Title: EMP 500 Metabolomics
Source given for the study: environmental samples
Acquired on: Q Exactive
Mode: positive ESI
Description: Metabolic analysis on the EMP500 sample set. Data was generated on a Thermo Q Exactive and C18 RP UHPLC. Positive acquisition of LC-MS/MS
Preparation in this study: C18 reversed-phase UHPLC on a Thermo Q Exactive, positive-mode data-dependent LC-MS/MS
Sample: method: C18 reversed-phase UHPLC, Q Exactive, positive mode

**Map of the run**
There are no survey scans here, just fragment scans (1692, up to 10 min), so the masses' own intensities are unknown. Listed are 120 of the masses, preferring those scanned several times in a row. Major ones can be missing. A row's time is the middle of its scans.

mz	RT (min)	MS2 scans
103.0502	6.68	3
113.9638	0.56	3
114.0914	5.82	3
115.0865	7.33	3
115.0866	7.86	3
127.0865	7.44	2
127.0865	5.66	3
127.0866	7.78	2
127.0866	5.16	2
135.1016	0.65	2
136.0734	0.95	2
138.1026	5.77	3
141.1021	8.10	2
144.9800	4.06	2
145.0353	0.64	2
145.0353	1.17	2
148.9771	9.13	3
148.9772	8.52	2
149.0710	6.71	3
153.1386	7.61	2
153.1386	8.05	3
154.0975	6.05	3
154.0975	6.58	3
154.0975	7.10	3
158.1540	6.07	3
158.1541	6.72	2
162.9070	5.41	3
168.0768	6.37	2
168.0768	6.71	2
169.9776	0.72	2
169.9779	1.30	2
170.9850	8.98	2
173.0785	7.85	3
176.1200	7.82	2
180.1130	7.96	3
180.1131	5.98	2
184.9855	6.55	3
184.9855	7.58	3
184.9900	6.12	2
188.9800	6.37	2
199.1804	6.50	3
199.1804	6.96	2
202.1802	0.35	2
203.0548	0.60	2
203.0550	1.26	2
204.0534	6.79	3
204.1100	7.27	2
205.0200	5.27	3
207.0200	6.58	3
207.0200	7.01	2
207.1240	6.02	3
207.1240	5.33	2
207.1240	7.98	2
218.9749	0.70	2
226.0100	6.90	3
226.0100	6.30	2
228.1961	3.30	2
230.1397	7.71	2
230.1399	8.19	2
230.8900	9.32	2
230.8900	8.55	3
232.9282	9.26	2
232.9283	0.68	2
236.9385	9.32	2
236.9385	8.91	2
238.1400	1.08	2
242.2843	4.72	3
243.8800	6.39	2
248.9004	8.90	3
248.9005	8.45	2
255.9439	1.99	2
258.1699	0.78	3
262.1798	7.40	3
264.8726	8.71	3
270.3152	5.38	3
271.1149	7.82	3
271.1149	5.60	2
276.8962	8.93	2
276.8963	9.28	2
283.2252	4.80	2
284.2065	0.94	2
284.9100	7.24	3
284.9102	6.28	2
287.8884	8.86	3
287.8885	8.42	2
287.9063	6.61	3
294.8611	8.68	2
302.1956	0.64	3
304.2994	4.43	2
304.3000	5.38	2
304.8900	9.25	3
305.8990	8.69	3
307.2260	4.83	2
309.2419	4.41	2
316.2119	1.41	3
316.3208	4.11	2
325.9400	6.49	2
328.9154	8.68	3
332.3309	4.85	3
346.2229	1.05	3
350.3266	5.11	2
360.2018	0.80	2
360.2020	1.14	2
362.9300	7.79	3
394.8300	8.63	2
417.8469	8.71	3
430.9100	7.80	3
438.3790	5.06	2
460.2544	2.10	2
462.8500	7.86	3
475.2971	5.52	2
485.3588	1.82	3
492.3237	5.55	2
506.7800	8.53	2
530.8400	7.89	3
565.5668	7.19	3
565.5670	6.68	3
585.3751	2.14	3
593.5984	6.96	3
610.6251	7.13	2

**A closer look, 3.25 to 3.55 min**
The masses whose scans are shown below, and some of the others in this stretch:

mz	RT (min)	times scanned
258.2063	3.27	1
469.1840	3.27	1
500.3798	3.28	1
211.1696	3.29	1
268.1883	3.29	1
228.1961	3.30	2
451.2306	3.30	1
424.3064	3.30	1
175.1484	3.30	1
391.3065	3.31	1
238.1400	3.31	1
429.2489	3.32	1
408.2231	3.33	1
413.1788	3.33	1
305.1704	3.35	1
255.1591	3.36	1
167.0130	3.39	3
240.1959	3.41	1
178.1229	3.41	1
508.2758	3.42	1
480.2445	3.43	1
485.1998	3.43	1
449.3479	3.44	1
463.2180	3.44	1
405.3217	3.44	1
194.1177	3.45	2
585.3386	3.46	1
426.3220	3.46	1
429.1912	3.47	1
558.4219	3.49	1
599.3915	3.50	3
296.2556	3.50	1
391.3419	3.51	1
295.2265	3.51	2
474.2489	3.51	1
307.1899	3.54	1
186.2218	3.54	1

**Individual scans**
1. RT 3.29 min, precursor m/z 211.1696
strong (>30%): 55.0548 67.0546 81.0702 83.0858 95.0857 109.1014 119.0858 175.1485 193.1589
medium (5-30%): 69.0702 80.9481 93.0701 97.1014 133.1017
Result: Ion formula C13H23O2+; adduct and structure open. Estimated probability 1.00.
Peak assignments:
  m/z 55.0548 C4H7+ (loss of C9H16O2)
  m/z 67.0546 C5H7+ (loss of C8H16O2)
  m/z 69.0702 C5H9+ (loss of C8H14O2)
  m/z 81.0702 C6H9+ (loss of C7H14O2)
  m/z 83.0858 C6H11+ (loss of C7H12O2)
  m/z 93.0701 C7H9+ (loss of C6H14O2)
  m/z 95.0857 C7H11+ (loss of C6H12O2)
  m/z 97.1014 C7H13+ (loss of C6H10O2)
  m/z 109.1014 C8H13+ (loss of C5H10O2)
  m/z 133.1017 C10H13+
  m/z 175.1485 C13H19+ (loss of 2 H2O)
  m/z 193.1589 C13H21O+ (loss of H2O)

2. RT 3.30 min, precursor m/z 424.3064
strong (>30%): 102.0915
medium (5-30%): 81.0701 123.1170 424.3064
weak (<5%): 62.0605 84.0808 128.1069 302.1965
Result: Ion C24H42NO5+, likely [M+H]+ of C24H41NO5; structure open. Estimated probability 0.89.
Peak assignments:
  m/z 81.0701 C6H9+
  m/z 84.0808 C5H10N+
  m/z 102.0915 C5H12NO+
  m/z 123.1170 C9H15+
  m/z 128.1069 C7H14NO+
  m/z 424.3064 C24H42NO5+ precursor

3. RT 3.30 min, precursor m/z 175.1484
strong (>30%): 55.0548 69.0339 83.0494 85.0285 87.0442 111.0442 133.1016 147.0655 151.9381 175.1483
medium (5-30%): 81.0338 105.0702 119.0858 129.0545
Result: Tentative composition C13H19+. May be an in-source fragment. Some main peaks are unassigned, so the spectrum may be mixed.

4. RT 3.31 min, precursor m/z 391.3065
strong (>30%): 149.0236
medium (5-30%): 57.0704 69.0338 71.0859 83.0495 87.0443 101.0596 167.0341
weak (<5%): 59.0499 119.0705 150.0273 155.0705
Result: Tentative composition C21H43O6+. A better scan would help confirm this.

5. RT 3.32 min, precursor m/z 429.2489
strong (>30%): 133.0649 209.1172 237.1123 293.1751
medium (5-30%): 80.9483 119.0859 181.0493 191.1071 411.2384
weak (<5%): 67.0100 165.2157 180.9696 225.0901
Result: Tentative composition C22H37O8+. Estimated probability 0.68.
Peak assignments:
  m/z 119.0859 C9H11+
  m/z 133.0649 C9H9O+
  m/z 181.0493 C9H9O4+
  m/z 191.1071 C12H15O2+
  m/z 209.1172 C12H17O3+
  m/z 225.0901 C15H13O2+
  m/z 237.1123 C13H17O4+ (loss of C9H20O4)
  m/z 293.1751 C17H25O4+ (loss of C5H12O4)
  m/z 411.2384 C22H35O7+ (loss of H2O)

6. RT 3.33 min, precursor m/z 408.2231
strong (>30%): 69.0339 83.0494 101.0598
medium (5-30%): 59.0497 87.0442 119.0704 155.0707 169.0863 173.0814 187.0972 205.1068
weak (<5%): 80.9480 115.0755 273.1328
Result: Ion C18H34NO9+, likely [M+NH4]+ of C18H30O9; structure open. Estimated probability 0.98. Likely class: Carboxylic acids and derivatives.
Peak assignments:
  m/z 59.0497 C3H7O+
  m/z 69.0339 C4H5O+
  m/z 83.0494 C5H7O+
  m/z 87.0442 C4H7O2+
  m/z 101.0598 C5H9O2+
  m/z 119.0704 C5H11O3+
  m/z 155.0707 C8H11O3+
  m/z 169.0863 C9H13O3+
  m/z 173.0814 C8H13O4+
  m/z 187.0972 C9H15O4+
  m/z 205.1068 C9H17O5+

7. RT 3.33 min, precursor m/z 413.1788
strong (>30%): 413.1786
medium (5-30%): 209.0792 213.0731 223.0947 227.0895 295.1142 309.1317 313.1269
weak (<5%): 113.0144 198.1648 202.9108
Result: Comes out with scan 6, and together they fit one molecule, C18H30O9, as [M+NH4]+ there and [M+Na]+ here. So this ion is probably C18H30NaO9+.
Possible structures for C18H30O9 [M+Na]+ (probability):
  CCOC(=O)CC(C)OC(=O)CC(C)OC(=O)CC(C)OC(=O)CC(C)O (in silico) 0.19
  other 0.81
Peak assignments:
  m/z 209.0792 C9H14NaO4+
  m/z 213.0731 C8H14NaO5+
  m/z 223.0947 C10H16NaO4+ (loss of C8H14O5)
  m/z 227.0895 C9H16NaO5+ (loss of C9H14O4)
  m/z 295.1142 C13H20NaO6+ (loss of C5H10O3)
  m/z 413.1786 C18H30NaO9+ precursor

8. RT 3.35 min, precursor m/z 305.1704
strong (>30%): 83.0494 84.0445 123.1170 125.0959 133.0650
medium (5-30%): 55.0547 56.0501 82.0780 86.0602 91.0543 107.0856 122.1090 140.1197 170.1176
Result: Tentative composition C16H26NaO4+. A better scan would help confirm this. Estimated probability 0.71.
Peak assignments:
  m/z 55.0547 C4H7+
  m/z 83.0494 C5H7O+
  m/z 91.0543 C7H7+
  m/z 107.0856 C8H11+ (loss of C8H15NaO4)
  m/z 123.1170 C9H15+ (loss of C7H11NaO4)
  m/z 125.0959 C8H13O+ (loss of C8H13NaO3)
  m/z 133.0650 C9H9O+

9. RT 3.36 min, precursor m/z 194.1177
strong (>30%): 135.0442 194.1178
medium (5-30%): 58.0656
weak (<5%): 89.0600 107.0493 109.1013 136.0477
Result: Ion C11H16NO2+, likely [M]+ of C11H16NO2; structure open. Estimated probability 0.87.
Possible structures for C11H16NO2 [M]+ (probability):
  (4-carboxyphenyl)methyl-trimethylazanium, C[N+](C)(C)Cc1ccc(C(=O)O)cc1 0.57
  (3-carboxyphenyl)methyl-trimethylazanium, C[N+](C)(C)Cc1cccc(C(=O)O)c1 0.06
  other 0.37
Peak assignments:
  m/z 58.0656 C3H8N+ (loss of C8H8O2)
  m/z 107.0493 C7H7O+ (loss of C4H9NO)
  m/z 135.0442 C8H7O2+ (loss of C3H9N)
  m/z 194.1178 C11H16NO2+ precursor

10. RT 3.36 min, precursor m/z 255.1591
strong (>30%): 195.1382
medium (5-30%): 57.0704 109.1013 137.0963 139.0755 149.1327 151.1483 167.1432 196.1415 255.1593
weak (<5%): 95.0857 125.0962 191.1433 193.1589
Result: Ion C14H23O4+, likely [M+H]+ of C14H22O4; structure open. Estimated probability 0.91.
Peak assignments:
  m/z 57.0704 C4H9+ (loss of C10H14O4)
  m/z 95.0857 C7H11+ (loss of C7H12O4)
  m/z 109.1013 C8H13+ (loss of C6H10O4)
  m/z 125.0962 C8H13O+ (loss of C6H10O3)
  m/z 137.0963 C9H13O+ (loss of C5H10O3)
  m/z 139.0755 C8H11O2+ (loss of C6H12O2)
  m/z 149.1327 C11H17+ (loss of C3H6O4)
  m/z 151.1483 C11H19+ (loss of C3H4O4)
  m/z 167.1432 C11H19O+ (loss of C3H4O3)
  m/z 193.1589 C13H21O+ (loss of CH2O3)
  m/z 195.1382 C12H19O2+ (loss of C2H4O2)
  m/z 255.1593 C14H23O4+ precursor

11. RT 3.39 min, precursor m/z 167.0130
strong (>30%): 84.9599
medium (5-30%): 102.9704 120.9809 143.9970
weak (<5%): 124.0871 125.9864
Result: Reads as inorganic or metal-containing ion. Estimated probability 0.80.

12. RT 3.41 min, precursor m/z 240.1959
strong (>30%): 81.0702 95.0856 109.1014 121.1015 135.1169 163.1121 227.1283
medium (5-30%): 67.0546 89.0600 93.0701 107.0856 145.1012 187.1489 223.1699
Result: Ion C14H26NO2+, likely [M+NH4]+ of C14H22O2; structure open. Estimated probability 0.94.
Peak assignments:
  m/z 67.0546 C5H7+ (loss of C9H19NO2)
  m/z 81.0702 C6H9+ (loss of C8H17NO2)
  m/z 93.0701 C7H9+ (loss of C7H17NO2)
  m/z 95.0856 C7H11+ (loss of C7H15NO2)
  m/z 107.0856 C8H11+ (loss of C6H15NO2)
  m/z 109.1014 C8H13+ (loss of C6H13NO2)
  m/z 121.1015 C9H13+ (loss of C5H13NO2)
  m/z 135.1169 C10H15+ (loss of C4H11NO2)
  m/z 145.1012 C11H13+
  m/z 163.1121 C11H15O+
  m/z 187.1489 C14H19+ (loss of 2 H2O + NH3)
  m/z 223.1699 C14H23O2+ (loss of NH3)

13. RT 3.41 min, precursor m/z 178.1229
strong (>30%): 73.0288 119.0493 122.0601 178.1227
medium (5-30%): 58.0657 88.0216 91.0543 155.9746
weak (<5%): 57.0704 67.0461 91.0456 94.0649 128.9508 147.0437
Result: Ion formula C11H16NO+; adduct and structure open. Estimated probability 1.00.
Possible structures for C11H16NO [M]+ (probability):
  trimethyl(phenacyl)azanium, C[N+](C)(C)CC(=O)c1ccccc1 0.40
  (2-formylphenyl)methyl-trimethylazanium, C[N+](C)(C)Cc1ccccc1C=O 0.14
  (3-formylphenyl)methyl-trimethylazanium, C[N+](C)(C)Cc1cccc(C=O)c1 0.10
  (4-formylphenyl)methyl-trimethylazanium, C[N+](C)(C)Cc1ccc(C=O)cc1 0.03
  other 0.33
Peak assignments:
  m/z 57.0704 C4H9+ (loss of C7H7NO)
  m/z 58.0657 C3H8N+ (loss of C8H8O)
  m/z 91.0543 C7H7+ (loss of C4H9NO)
  m/z 94.0649 C6H8N+ (loss of C5H8O)
  m/z 119.0493 C8H7O+ (loss of C3H9N)
  m/z 122.0601 C7H8NO+ (loss of C4H8)
  m/z 178.1227 C11H16NO+ precursor

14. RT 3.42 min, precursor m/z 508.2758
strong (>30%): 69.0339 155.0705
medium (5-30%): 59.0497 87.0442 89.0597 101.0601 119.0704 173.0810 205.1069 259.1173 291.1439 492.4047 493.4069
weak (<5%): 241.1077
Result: Tentative composition C23H42NO11+. Estimated probability 0.61.
Possible structures for C23H38O11 [M+NH4]+ (probability):
  CCOC(=O)CC(C)OC(=O)CC(C)OC(=O)CC(C)OC(=O)CC(C)OC(=O)CC(C)OC (in silico) 0.13
  other 0.87
Peak assignments:
  m/z 59.0497 C3H7O+
  m/z 69.0339 C4H5O+
  m/z 87.0442 C4H7O2+
  m/z 89.0597 C4H9O2+
  m/z 101.0601 C5H9O2+
  m/z 119.0704 C5H11O3+
  m/z 155.0705 C8H11O3+
  m/z 173.0810 C8H13O4+
  m/z 205.1069 C9H17O5+
  m/z 259.1173 C12H19O6+
  m/z 291.1439 C13H23O7+

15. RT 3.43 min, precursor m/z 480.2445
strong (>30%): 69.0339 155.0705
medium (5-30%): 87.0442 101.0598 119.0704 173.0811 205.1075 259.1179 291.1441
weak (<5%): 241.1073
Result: Ion C21H38NO11+, likely [M+NH4]+ of C21H34O11; structure open. Estimated probability 0.99. Likely class: Carboxylic acids and derivatives.
Possible structures for C21H34O11 [M+NH4]+ (probability):
  COC(=O)CC(C)OC(=O)CC(C)OC(=O)CC(C)OC(=O)CC(C)OC(=O)CC(C)O (in silico) 0.20
  other 0.80
Peak assignments:
  m/z 69.0339 C4H5O+
  m/z 87.0442 C4H7O2+
  m/z 101.0598 C5H9O2+
  m/z 119.0704 C5H11O3+
  m/z 155.0705 C8H11O3+
  m/z 173.0811 C8H13O4+
  m/z 205.1075 C9H17O5+
  m/z 259.1179 C12H19O6+
  m/z 291.1441 C13H23O7+ (loss of C8H15NO4)

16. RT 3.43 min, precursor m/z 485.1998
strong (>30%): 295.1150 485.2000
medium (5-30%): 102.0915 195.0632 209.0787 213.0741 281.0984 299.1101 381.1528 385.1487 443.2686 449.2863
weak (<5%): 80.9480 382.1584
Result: Elutes with scan 15, and the two masses fit one molecule, C21H34O11, as [M+NH4]+ there and [M+Na]+ here. So this ion is probably C21H34NaO11+.
Possible structures for C21H34O11 [M+Na]+ (probability):
  COC(=O)CC(C)OC(=O)CC(C)OC(=O)CC(C)OC(=O)CC(C)OC(=O)CC(C)O (in silico) 0.23
  other 0.77
Peak assignments:
  m/z 195.0632 C8H12NaO4+
  m/z 209.0787 C9H14NaO4+
  m/z 213.0741 C8H14NaO5+
  m/z 281.0984 C12H18NaO6+
  m/z 295.1150 C13H20NaO6+ (loss of C8H14O5)
  m/z 299.1101 C12H20NaO7+ (loss of C9H14O4)
  m/z 485.2000 C21H34NaO11+ precursor

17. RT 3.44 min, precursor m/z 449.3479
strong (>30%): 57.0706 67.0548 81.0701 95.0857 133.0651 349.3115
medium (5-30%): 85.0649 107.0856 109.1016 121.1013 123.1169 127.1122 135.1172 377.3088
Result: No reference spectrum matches. Tentative formulas, best first: C24H49O7+ 0.54; C25H45N4O3+ 0.21. Top candidate: [M+H]+ of C24H48O7. If C24H49O7+: assigned product ions: 349.3115 C23H41O2+, 135.1172 C10H15+, 133.0651 C9H9O+, 127.1122 C8H15O+, 123.1169 C9H15+, 121.1013 C9H13+, 109.1016 C8H13+, 107.0856 C8H11+, 95.0857 C7H11+, 85.0649 C5H9O+, 81.0701 C6H9+, 67.0548 C5H7+, 57.0706 C4H9+.

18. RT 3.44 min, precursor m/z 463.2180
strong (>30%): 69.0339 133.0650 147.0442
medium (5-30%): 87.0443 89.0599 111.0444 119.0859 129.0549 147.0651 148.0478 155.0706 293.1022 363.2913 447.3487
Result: Ion C21H35O11+, likely [M+H]+ of C21H34O11; structure open. Estimated probability 0.81. Likely class: Carboxylic acids and derivatives. A better scan would help confirm this.
Possible structures for C21H34O11 [M+H]+ (probability):
  COC(=O)CC(C)OC(=O)CC(C)OC(=O)CC(C)OC(=O)CC(C)OC(=O)CC(C)O (in silico) 0.17
  other 0.83
Peak assignments:
  m/z 69.0339 C4H5O+
  m/z 87.0443 C4H7O2+
  m/z 89.0599 C4H9O2+
  m/z 111.0444 C6H7O2+
  m/z 119.0859 C9H11+
  m/z 129.0549 C6H9O3+
  m/z 133.0650 C9H9O+
  m/z 147.0442 C9H7O2+
  m/z 147.0651 C6H11O4+
  m/z 155.0706 C8H11O3+

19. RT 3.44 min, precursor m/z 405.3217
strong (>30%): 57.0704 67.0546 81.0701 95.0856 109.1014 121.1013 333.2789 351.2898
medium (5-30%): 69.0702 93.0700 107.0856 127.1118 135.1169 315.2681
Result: Ion C22H45O6+, likely [M+H]+ of C22H44O6; structure open. Estimated probability 0.98. Likely class: Fatty Acyls.
Possible structures for C22H44O6 [M+H]+ (probability):
  CCCCCCCC(O)C(O)CCC(O)C(O)CCCCCCCCC(=O)O (in silico) 0.07
  3,5,10,14,15-pentahydroxy-12,16-dimethylicosan-2-one, CCCCC(C)C(O)C(O)CC(C)CC(O)CCCCC(O)CC(O)C(C)=O 0.07
  9,10,12,13-tetrahydroxydocosanoic acid, CCCCCCCCCC(O)C(O)CC(O)C(O)CCCCCCCC(=O)O 0.07
  other 0.79
Peak assignments:
  m/z 57.0704 C4H9+
  m/z 67.0546 C5H7+
  m/z 69.0702 C5H9+
  m/z 81.0701 C6H9+
  m/z 93.0700 C7H9+
  m/z 95.0856 C7H11+
  m/z 107.0856 C8H11+
  m/z 109.1014 C8H13+
  m/z 121.1013 C9H13+
  m/z 127.1118 C8H15O+
  m/z 135.1169 C10H15+
  m/z 315.2681 C22H35O+
  m/z 333.2789 C22H37O2+
  m/z 351.2898 C22H39O3+ (loss of 3 H2O)

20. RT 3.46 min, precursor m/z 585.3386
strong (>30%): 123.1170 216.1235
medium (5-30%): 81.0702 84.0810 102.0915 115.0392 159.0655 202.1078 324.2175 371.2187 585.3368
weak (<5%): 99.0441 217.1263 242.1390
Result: Tentative composition C29H49N2O10+. Estimated probability 0.58.
Peak assignments:
  m/z 81.0702 C6H9+
  m/z 84.0810 C5H10N+
  m/z 102.0915 C5H12NO+
  m/z 115.0392 C5H7O3+
  m/z 123.1170 C9H15+
  m/z 159.0655 C7H11O4+
  m/z 202.1078 C9H16NO4+
  m/z 216.1235 C10H18NO4+
  m/z 324.2175 C18H30NO4+
  m/z 371.2187 C18H31N2O6+
  m/z 585.3368 C29H49N2O10+ precursor

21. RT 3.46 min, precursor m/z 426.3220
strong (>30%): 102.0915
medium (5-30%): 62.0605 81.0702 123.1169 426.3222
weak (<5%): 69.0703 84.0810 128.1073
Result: Ion C24H44NO5+, likely [M+H]+ of C24H43NO5; structure open. Estimated probability 0.77.
Peak assignments:
  m/z 62.0605 C2H8NO+
  m/z 81.0702 C6H9+
  m/z 102.0915 C5H12NO+
  m/z 123.1169 C9H15+
  m/z 426.3222 C24H44NO5+ precursor

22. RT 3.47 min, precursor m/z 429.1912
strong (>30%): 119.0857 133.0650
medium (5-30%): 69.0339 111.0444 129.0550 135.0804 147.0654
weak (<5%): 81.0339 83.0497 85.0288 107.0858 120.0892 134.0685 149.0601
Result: Ion formula C24H29O7+; adduct and structure open. Estimated probability 0.94.
Peak assignments:
  m/z 69.0339 C4H5O+
  m/z 81.0339 C5H5O+
  m/z 111.0444 C6H7O2+
  m/z 119.0857 C9H11+
  m/z 129.0550 C6H9O3+
  m/z 133.0650 C9H9O+
  m/z 135.0804 C9H11O+
  m/z 147.0654 C6H11O4+

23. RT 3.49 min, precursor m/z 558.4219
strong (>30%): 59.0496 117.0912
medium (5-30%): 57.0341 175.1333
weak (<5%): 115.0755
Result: [M+NH4]+ of C27H56O10: PPG (9), CC(O)COC(C)COC(C)COC(C)COC(C)COC(C)COC(C)COC(C)COC(C)CO. Estimated probability 0.97. Likely class: Organooxygen compounds.
Possible structures for C27H56O10 [M+NH4]+ (probability):
  PPG (9), CC(O)COC(C)COC(C)COC(C)COC(C)COC(C)COC(C)COC(C)COC(C)CO 0.97
  other 0.03
Peak assignments:
  m/z 57.0341 C3H5O+
  m/z 59.0496 C3H7O+
  m/z 117.0912 C6H13O2+
  m/z 175.1333 C9H19O3+

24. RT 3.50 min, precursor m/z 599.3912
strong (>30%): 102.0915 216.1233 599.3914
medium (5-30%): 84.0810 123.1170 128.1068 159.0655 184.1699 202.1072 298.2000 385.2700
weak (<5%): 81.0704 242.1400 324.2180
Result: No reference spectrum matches. No confident formula. Small ions: 123.1170 C9H15+, 84.0810 C5H10N+. Often a marker: 84.0810 (lysine or pipecolate immonium); isomers are possible.

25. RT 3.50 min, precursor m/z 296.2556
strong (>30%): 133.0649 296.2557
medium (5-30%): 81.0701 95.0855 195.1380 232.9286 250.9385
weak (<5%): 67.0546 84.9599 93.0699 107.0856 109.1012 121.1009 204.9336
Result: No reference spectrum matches. No confident formula. Small ions: 95.0855 C7H11+, 93.0699 C7H9+, 81.0701 C6H9+, 67.0546 C5H7+.

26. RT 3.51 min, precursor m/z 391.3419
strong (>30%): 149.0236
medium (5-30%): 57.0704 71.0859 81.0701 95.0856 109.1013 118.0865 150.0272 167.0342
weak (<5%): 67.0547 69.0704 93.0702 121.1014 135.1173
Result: Tentative composition C22H47O5+. This spectrum alone may not be enough to confirm it.

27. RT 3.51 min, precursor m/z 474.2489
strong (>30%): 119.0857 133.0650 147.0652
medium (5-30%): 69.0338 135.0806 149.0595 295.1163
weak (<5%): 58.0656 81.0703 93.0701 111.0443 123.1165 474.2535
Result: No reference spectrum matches. Tentative formulas, best first: C26H36NO7+ 0.54. If C26H36NO7+: fragment formulas: 295.1163 C15H19O6+, 149.0595 C9H9O2+, 147.0652 C6H11O4+, 135.0806 C9H11O+, 133.0650 C9H9O+, 119.0857 C9H11+, 81.0703 C6H9+, 69.0338 C4H5O+.

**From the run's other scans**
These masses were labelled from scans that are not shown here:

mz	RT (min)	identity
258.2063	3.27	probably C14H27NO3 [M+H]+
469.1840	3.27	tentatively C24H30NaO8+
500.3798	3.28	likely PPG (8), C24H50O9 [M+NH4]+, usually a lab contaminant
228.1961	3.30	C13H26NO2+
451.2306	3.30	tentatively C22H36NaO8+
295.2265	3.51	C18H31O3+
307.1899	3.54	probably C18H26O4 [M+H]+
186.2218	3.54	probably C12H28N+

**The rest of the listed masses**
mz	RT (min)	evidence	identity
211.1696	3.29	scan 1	C13H23O2+
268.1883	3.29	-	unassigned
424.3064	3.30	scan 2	probably C24H41NO5 [M+H]+
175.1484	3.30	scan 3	tentatively C13H19+ (the spectrum may be mixed)
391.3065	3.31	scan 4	tentatively C21H43O6+
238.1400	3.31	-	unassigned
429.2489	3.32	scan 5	tentatively C22H37O8+
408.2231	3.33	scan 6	probably C18H30O9 [M+NH4]+
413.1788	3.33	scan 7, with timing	probably [M+Na]+ of the molecule that gives 408.2231 (C18H30O9)
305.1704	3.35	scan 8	tentatively C16H26NaO4+
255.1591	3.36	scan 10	probably C14H22O4 [M+H]+
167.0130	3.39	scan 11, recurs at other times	probably an inorganic or metal-containing ion (perhaps background, or a peak's tail)
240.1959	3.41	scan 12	probably C14H22O2 [M+NH4]+
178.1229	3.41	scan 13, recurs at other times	C11H16NO+ (perhaps background, or a peak's tail)
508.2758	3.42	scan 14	tentatively C23H42NO11+
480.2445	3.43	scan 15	probably C21H34O11 [M+NH4]+
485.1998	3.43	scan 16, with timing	probably [M+Na]+ of the molecule that gives 463.2180 (C21H34O11)
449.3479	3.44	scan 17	unassigned
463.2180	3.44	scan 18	probably C21H34O11 [M+H]+
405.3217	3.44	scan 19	probably C22H44O6 [M+H]+
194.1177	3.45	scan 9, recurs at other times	probably C11H16NO2 [M]+ (perhaps background, or a peak's tail)
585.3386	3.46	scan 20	tentatively C29H49N2O10+
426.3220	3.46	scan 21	probably C24H43NO5 [M+H]+
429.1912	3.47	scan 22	C24H29O7+
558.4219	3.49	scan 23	PPG (9), C27H56O10 [M+NH4]+, usually a lab contaminant
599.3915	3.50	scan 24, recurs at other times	unassigned (perhaps background, or a peak's tail)
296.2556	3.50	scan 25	unassigned
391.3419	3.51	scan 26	tentatively C22H47O5+
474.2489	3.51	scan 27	unassigned

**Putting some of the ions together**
- At 3.33 min, 2 masses probably come from one molecule, C18H30O9: 408.2231 [M+NH4]+ and 413.1788 [M+Na]+.
- At 3.44 min, 2 masses probably come from one molecule, C21H34O11: 463.2180 [M+H]+ and 485.1998 [M+Na]+.